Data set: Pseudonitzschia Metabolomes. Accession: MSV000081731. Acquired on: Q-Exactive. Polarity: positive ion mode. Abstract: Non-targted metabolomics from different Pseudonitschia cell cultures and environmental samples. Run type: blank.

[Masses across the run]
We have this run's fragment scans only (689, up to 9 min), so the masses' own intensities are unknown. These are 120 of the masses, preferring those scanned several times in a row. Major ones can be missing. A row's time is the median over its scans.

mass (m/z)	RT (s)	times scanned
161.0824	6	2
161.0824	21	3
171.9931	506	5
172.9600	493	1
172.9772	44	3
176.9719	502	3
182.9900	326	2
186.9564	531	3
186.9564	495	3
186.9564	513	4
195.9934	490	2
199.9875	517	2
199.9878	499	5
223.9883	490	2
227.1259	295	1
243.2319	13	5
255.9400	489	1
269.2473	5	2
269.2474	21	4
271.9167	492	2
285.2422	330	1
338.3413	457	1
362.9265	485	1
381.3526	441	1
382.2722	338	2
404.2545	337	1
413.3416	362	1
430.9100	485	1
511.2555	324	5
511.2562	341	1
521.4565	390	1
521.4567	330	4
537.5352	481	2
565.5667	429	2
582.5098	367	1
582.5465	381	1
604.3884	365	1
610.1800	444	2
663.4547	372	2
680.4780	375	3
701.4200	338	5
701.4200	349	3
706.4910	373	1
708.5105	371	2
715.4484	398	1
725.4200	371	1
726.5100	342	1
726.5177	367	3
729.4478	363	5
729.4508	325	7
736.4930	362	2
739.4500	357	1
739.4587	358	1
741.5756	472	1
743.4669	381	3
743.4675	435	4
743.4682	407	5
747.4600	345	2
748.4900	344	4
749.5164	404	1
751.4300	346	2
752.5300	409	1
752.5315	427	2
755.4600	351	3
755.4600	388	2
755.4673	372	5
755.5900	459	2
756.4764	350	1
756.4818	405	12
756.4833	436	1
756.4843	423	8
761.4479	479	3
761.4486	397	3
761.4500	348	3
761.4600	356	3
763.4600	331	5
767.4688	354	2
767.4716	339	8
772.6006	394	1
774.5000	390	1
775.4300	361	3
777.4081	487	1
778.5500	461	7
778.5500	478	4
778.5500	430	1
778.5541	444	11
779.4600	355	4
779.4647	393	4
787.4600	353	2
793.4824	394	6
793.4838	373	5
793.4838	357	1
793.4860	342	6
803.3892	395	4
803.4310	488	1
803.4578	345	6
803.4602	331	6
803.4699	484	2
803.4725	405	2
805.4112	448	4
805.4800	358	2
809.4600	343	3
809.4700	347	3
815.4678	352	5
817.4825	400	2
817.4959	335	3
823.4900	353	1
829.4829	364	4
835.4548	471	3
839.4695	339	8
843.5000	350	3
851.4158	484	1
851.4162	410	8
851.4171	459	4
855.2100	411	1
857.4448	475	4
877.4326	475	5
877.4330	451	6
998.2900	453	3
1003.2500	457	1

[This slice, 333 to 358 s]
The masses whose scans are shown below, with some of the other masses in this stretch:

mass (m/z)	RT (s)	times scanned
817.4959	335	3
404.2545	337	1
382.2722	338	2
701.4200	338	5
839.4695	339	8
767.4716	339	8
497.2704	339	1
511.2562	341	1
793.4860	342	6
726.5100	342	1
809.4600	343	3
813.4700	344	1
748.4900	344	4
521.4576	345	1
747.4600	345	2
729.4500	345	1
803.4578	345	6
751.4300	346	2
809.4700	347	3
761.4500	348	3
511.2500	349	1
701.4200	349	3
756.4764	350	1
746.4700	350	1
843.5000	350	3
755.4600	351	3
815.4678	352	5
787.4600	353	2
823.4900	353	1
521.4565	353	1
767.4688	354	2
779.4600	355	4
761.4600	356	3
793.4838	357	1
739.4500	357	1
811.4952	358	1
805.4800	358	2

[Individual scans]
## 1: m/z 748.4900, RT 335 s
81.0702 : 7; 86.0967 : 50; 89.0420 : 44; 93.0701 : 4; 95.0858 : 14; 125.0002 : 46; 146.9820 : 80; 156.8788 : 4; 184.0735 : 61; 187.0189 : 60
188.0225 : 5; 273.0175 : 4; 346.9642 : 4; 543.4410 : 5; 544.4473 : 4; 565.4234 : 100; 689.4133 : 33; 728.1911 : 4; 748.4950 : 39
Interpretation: Ion C40H72NNaO8P+, likely [M+Na]+ of C40H72NO8P; structure open. Class: Glycerophospholipids.
Annotated peaks:
  748.4950 C40H72NNaO8P+ precursor
  689.4133 C37H63NaO8P+ (C3H9N lost)
  543.4410 C35H59O4+
  146.9820 C2H5NaO4P+
  95.0858 C7H11+
  86.0967 C5H12N+
  81.0702 C6H9+

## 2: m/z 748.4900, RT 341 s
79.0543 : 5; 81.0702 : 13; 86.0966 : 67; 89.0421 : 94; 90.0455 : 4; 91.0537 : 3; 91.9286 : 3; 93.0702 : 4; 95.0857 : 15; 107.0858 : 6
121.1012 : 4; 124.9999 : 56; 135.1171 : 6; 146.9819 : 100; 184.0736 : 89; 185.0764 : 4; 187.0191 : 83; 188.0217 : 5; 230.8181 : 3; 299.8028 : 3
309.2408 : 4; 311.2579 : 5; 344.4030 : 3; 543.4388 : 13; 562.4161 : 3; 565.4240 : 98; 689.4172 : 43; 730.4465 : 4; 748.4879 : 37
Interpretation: Ion C40H72NNaO8P+, likely [M+Na]+ of C40H72NO8P; structure open. Class: Glycerophospholipids.
Annotated peaks:
  748.4879 C40H72NNaO8P+ precursor
  689.4172 C37H63NaO8P+ (C3H9N lost)
  543.4388 C33H60NaO4+
  311.2579 C19H35O3+
  146.9819 C2H5NaO4P+
  135.1171 C10H15+
  121.1012 C9H13+
  107.0858 C8H11+
  95.0857 C7H11+
  93.0702 C7H9+
  86.0966 C5H12N+
  81.0702 C6H9+
  79.0543 C6H7+

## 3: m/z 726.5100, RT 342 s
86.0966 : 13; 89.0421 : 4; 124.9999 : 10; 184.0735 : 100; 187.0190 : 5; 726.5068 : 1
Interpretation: Comes out with scan 1, and the two masses fit one molecule, C40H72NO8P, as [M+Na]+ there and [M+H]+ here. phosphatidylcholine; PC 32:4; C40H72NO8P; [M+H]+. Sum composition; the individual chains are not resolved.
Annotated peaks:
  726.5068 C40H73NO8P+ precursor
  184.0735 C5H15NO4P+
  124.9999 C2H6O4P+
  86.0966 C5H12N+

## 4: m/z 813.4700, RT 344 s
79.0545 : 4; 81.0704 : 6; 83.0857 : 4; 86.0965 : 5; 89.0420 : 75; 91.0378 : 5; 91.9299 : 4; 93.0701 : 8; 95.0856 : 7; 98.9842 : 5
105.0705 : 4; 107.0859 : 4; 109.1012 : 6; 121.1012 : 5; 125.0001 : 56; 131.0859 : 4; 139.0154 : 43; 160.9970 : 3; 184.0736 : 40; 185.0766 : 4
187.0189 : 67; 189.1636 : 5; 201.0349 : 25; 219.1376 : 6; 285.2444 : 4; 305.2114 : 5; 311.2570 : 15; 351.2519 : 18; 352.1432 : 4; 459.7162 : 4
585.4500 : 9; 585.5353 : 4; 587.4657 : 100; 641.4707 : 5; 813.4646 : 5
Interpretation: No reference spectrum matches. Formula: undetermined. Low-mass fragments fit 121.1012 C9H13+, 109.1012 C8H13+, 95.0856 C7H11+, 93.0701 C7H9+, 86.0965 C5H12N+, 81.0704 C6H9+.

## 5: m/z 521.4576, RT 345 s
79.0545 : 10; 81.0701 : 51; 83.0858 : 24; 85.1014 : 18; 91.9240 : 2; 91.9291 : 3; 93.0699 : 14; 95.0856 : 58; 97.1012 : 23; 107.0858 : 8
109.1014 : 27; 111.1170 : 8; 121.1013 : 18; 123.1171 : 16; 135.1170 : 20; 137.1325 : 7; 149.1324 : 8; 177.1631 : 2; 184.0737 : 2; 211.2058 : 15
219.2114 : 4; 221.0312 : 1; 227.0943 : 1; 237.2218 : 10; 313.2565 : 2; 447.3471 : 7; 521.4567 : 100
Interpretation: Ion C33H61O4+, likely [M+H-H2O]+ of C33H62O5; structure open. Class: Glycerolipids.
Annotated peaks:
  521.4567 C33H61O4+ precursor
  237.2218 C16H29O+
  219.2114 C16H27+
  211.2058 C14H27O+
  149.1324 C11H17+
  137.1325 C10H17+
  135.1170 C10H15+
  123.1171 C9H15+
  121.1013 C9H13+
  111.1170 C8H15+
  109.1014 C8H13+
  107.0858 C8H11+
  97.1012 C7H13+
  95.0856 C7H11+
  93.0699 C7H9+
  85.1014 C6H13+
  83.0858 C6H11+
  81.0701 C6H9+
  79.0545 C6H7+

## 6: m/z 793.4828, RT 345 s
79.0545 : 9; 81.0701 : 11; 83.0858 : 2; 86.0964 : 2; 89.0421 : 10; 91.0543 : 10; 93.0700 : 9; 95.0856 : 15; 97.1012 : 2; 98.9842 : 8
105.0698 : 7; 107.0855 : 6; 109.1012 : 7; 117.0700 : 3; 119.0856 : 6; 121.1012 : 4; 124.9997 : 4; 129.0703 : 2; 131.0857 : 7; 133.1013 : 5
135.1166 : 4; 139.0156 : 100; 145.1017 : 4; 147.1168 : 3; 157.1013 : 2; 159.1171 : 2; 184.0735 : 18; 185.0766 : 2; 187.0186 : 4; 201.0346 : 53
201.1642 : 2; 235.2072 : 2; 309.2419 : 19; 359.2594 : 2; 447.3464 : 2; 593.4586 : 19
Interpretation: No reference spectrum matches. Formula: undetermined. Low-mass fragments fit 133.1013 C10H13+, 131.0857 C10H11+, 119.0856 C9H11+, 109.1012 C8H13+, 107.0855 C8H11+, 105.0698 C8H9+, 95.0856 C7H11+, 93.0700 C7H9+, 91.0543 C7H7+, 81.0701 C6H9+, 79.0545 C6H7+.

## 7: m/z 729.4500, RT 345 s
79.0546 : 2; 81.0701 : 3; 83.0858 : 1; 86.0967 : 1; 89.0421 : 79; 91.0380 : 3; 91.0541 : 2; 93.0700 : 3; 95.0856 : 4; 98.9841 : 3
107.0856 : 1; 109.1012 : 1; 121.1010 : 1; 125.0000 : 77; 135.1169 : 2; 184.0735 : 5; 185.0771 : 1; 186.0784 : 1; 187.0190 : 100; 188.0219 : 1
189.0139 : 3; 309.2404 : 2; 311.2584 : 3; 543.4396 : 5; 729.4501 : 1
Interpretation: Ion formula probably C42H66O8P+. This ion alone may not settle the call.

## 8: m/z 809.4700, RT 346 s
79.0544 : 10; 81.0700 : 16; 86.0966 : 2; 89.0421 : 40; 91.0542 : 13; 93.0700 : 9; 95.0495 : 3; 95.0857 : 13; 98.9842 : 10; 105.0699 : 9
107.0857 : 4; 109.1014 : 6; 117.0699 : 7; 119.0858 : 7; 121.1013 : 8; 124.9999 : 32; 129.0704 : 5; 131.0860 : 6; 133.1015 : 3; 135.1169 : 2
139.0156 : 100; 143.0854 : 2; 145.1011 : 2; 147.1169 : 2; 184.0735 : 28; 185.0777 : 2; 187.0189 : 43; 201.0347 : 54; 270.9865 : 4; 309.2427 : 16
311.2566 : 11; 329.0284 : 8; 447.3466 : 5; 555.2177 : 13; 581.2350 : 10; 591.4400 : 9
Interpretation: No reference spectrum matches. Formula: undetermined. Low-mass fragments fit 131.0860 C10H11+, 129.0704 C10H9+, 121.1013 C9H13+, 119.0858 C9H11+, 117.0699 C9H9+, 109.1014 C8H13+, 105.0699 C8H9+, 95.0857 C7H11+, 93.0700 C7H9+, 91.0542 C7H7+, 81.0700 C6H9+, 79.0544 C6H7+.

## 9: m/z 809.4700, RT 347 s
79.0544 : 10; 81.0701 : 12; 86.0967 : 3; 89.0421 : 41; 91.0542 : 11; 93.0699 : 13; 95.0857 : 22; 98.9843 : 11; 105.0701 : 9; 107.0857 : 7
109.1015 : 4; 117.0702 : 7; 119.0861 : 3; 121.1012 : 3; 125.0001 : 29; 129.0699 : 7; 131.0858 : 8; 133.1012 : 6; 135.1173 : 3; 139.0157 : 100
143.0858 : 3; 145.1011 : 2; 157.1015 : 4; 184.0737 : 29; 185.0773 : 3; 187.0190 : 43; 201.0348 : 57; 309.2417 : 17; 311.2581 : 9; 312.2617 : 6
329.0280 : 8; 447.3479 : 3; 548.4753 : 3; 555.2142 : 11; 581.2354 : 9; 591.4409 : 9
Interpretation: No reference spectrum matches. Formula: undetermined. Low-mass fragments fit 133.1012 C10H13+, 131.0858 C10H11+, 129.0699 C10H9+, 117.0702 C9H9+, 107.0857 C8H11+, 105.0701 C8H9+, 95.0857 C7H11+, 93.0699 C7H9+, 91.0542 C7H7+, 81.0701 C6H9+, 79.0544 C6H7+.

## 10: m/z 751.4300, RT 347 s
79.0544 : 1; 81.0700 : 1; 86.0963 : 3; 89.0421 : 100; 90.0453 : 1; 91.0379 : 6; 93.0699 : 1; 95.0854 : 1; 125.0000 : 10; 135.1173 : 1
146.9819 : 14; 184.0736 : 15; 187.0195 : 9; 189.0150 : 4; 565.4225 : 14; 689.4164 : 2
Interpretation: Ion formula probably C42H65NaO8P+. This ion alone may not settle the call. Some main peaks are unassigned, so the spectrum may be mixed.

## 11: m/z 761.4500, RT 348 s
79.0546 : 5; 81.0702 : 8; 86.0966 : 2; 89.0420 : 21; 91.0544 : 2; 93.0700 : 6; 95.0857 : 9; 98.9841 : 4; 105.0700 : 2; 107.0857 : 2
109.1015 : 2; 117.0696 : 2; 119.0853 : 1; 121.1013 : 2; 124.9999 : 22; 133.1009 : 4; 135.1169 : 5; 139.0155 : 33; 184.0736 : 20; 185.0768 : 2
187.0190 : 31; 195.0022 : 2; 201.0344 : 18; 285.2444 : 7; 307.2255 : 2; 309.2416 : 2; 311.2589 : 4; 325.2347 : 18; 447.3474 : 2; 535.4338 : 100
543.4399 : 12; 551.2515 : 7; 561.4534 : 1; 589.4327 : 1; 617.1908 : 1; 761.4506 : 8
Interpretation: A weak lead: SQDG 28:0, C37H70O12S, [M+Na]+. This scan alone may not settle the call.
Annotated peaks:
  761.4506 C37H70NaO12S+ precursor
  535.4338 C31H60NaO5+
  325.2347 C17H34NaO4+
  135.1169 C10H15+
  95.0857 C7H11+
  93.0700 C7H9+
  89.0420 C4H9S+
  81.0702 C6H9+
  79.0546 C6H7+

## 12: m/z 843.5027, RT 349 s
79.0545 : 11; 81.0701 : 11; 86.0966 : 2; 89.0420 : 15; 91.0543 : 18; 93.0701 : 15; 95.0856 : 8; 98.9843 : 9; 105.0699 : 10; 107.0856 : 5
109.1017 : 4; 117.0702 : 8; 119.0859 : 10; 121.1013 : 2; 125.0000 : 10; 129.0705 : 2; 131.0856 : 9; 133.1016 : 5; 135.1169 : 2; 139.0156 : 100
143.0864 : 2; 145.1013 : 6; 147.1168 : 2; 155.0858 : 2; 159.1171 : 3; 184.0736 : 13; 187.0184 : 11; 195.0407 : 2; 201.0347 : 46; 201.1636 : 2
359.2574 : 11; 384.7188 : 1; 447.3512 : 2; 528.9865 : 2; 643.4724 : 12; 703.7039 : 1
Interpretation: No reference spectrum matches. Formula: undetermined. Low-mass fragments fit 145.1013 C11H13+, 133.1016 C10H13+, 131.0856 C10H11+, 119.0859 C9H11+, 117.0702 C9H9+, 105.0699 C8H9+, 95.0856 C7H11+, 93.0701 C7H9+, 91.0543 C7H7+, 81.0701 C6H9+, 79.0545 C6H7+.

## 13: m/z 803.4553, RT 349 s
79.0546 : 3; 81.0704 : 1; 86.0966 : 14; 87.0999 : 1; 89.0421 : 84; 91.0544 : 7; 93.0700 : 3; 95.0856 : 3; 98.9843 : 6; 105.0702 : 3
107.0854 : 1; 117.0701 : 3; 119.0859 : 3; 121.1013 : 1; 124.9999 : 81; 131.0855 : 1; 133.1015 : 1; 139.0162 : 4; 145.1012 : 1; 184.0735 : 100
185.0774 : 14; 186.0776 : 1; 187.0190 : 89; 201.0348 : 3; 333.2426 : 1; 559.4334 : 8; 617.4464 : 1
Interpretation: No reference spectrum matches. Formula: undetermined. Low-mass fragments fit 91.0544 C7H7+, 86.0966 C5H12N+.

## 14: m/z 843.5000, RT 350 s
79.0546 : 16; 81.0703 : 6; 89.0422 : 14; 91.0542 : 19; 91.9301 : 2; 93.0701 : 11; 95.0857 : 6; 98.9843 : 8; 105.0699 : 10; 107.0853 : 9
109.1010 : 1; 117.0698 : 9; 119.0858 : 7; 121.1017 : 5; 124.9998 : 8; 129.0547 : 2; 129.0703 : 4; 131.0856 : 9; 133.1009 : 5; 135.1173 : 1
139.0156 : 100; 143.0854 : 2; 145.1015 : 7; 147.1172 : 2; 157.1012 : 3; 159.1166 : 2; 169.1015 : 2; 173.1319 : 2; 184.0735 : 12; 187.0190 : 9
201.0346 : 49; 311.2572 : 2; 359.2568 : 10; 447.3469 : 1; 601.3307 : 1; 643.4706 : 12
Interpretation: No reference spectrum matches. Formula: undetermined. Low-mass fragments fit 145.1015 C11H13+, 131.0856 C10H11+, 119.0858 C9H11+, 117.0698 C9H9+, 107.0853 C8H11+, 105.0699 C8H9+, 95.0857 C7H11+, 93.0701 C7H9+, 91.0542 C7H7+, 81.0703 C6H9+, 79.0546 C6H7+.

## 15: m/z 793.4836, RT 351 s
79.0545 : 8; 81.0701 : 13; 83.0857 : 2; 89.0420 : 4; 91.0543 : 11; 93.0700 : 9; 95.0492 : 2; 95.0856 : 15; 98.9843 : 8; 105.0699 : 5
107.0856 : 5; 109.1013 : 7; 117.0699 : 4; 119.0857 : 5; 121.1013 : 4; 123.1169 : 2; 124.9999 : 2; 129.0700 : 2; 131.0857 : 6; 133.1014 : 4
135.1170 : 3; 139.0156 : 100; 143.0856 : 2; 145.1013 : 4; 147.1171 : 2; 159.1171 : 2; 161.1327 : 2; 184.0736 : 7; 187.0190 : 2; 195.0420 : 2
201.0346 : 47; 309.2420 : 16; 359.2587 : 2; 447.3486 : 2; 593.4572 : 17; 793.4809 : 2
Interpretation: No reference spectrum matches. Formula: undetermined. Low-mass fragments fit 131.0857 C10H11+, 119.0857 C9H11+, 109.1013 C8H13+, 105.0699 C8H9+, 95.0856 C7H11+, 93.0700 C7H9+, 91.0543 C7H7+, 81.0701 C6H9+, 79.0545 C6H7+.

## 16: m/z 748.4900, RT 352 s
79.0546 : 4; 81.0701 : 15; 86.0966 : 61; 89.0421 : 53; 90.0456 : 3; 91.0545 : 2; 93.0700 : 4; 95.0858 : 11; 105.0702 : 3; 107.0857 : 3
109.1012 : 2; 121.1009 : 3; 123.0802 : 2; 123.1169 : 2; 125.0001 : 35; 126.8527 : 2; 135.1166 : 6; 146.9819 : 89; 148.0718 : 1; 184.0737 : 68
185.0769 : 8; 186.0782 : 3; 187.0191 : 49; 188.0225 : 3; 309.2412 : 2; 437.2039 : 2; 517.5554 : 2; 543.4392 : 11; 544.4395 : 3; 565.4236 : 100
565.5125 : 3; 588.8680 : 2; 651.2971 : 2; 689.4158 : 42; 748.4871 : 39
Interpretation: Elutes with scan 3, and together they fit one molecule, C40H72NO8P, as [M+H]+ there and [M+Na]+ here. The ion is then C40H72NNaO8P+.
Annotated peaks:
  748.4871 C40H72NNaO8P+ precursor
  689.4158 C37H63NaO8P+ (C3H9N lost)
  146.9819 C2H5NaO4P+
  135.1166 C10H15+
  95.0858 C7H11+
  86.0966 C5H12N+
  81.0701 C6H9+

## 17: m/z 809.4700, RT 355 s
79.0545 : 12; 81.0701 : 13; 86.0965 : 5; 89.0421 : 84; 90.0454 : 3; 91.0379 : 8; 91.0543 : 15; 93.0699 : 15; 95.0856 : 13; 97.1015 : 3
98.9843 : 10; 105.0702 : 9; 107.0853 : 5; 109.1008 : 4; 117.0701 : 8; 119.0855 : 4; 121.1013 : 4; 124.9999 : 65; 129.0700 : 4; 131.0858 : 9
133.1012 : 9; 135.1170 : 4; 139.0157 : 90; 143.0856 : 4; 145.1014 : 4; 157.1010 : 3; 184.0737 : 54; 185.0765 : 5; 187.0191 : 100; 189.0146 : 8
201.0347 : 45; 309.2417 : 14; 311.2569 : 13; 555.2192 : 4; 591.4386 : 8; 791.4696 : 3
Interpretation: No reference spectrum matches. Formula: undetermined. Low-mass fragments fit 133.1012 C10H13+, 131.0858 C10H11+, 117.0701 C9H9+, 107.0853 C8H11+, 105.0702 C8H9+, 95.0856 C7H11+, 93.0699 C7H9+, 91.0543 C7H7+, 86.0965 C5H12N+, 81.0701 C6H9+, 79.0545 C6H7+.

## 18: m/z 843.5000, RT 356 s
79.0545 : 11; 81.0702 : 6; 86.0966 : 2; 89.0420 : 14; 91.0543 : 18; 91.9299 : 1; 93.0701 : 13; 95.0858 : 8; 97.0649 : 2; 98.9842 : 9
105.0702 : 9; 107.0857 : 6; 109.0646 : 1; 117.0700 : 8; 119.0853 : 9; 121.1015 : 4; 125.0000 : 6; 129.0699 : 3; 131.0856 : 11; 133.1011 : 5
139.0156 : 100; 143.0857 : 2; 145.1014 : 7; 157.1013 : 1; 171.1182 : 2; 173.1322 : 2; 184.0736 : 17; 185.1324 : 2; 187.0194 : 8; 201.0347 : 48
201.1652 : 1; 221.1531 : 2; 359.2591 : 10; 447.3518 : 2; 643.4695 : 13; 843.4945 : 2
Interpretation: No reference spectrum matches. Formula: undetermined. Low-mass fragments fit 145.1014 C11H13+, 131.0856 C10H11+, 119.0853 C9H11+, 117.0700 C9H9+, 107.0857 C8H11+, 105.0702 C8H9+, 95.0858 C7H11+, 93.0701 C7H9+, 91.0543 C7H7+, 81.0702 C6H9+, 79.0545 C6H7+.

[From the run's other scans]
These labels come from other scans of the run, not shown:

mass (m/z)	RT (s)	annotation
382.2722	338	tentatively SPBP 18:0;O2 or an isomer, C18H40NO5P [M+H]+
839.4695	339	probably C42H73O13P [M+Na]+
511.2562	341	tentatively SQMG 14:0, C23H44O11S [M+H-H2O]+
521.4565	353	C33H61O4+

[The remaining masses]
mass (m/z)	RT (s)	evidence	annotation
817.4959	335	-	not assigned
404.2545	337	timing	probably [M+Na]+ of the molecule that gives 382.2722 (tentatively SPBP 18:0;O2 or an isomer)
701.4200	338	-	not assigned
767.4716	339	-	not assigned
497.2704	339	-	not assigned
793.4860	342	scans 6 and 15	not assigned
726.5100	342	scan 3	PC 32:4, C40H72NO8P [M+H]+
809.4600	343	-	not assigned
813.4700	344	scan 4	not assigned
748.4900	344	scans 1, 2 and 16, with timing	probably [M+Na]+ of the molecule that gives 726.5100 (PC 32:4)
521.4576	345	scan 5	probably C33H62O5 [M+H-H2O]+
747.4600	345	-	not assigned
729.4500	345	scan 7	tentatively C42H66O8P+
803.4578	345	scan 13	not assigned
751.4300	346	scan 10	tentatively C42H65NaO8P+ (the spectrum may be mixed)
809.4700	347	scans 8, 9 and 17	not assigned
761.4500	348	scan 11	tentatively SQDG 28:0, C37H70O12S [M+Na]+
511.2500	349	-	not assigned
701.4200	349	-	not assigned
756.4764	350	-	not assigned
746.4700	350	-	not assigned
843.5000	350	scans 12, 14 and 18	not assigned
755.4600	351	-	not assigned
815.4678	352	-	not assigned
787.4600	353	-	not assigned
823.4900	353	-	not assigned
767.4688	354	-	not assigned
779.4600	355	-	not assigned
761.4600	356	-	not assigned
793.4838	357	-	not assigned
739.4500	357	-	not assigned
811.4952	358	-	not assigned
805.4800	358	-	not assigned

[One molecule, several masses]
- At 338 s, 2 masses probably come from one molecule, tentatively SPBP 18:0;O2 or an isomer (C18H40NO5P): 382.2722 [M+H]+ and 404.2545 [M+Na]+.
- At 342 s, 2 masses probably come from one molecule, PC 32:4 (C40H72NO8P): 726.5100 [M+H]+ and 748.4900 [M+Na]+.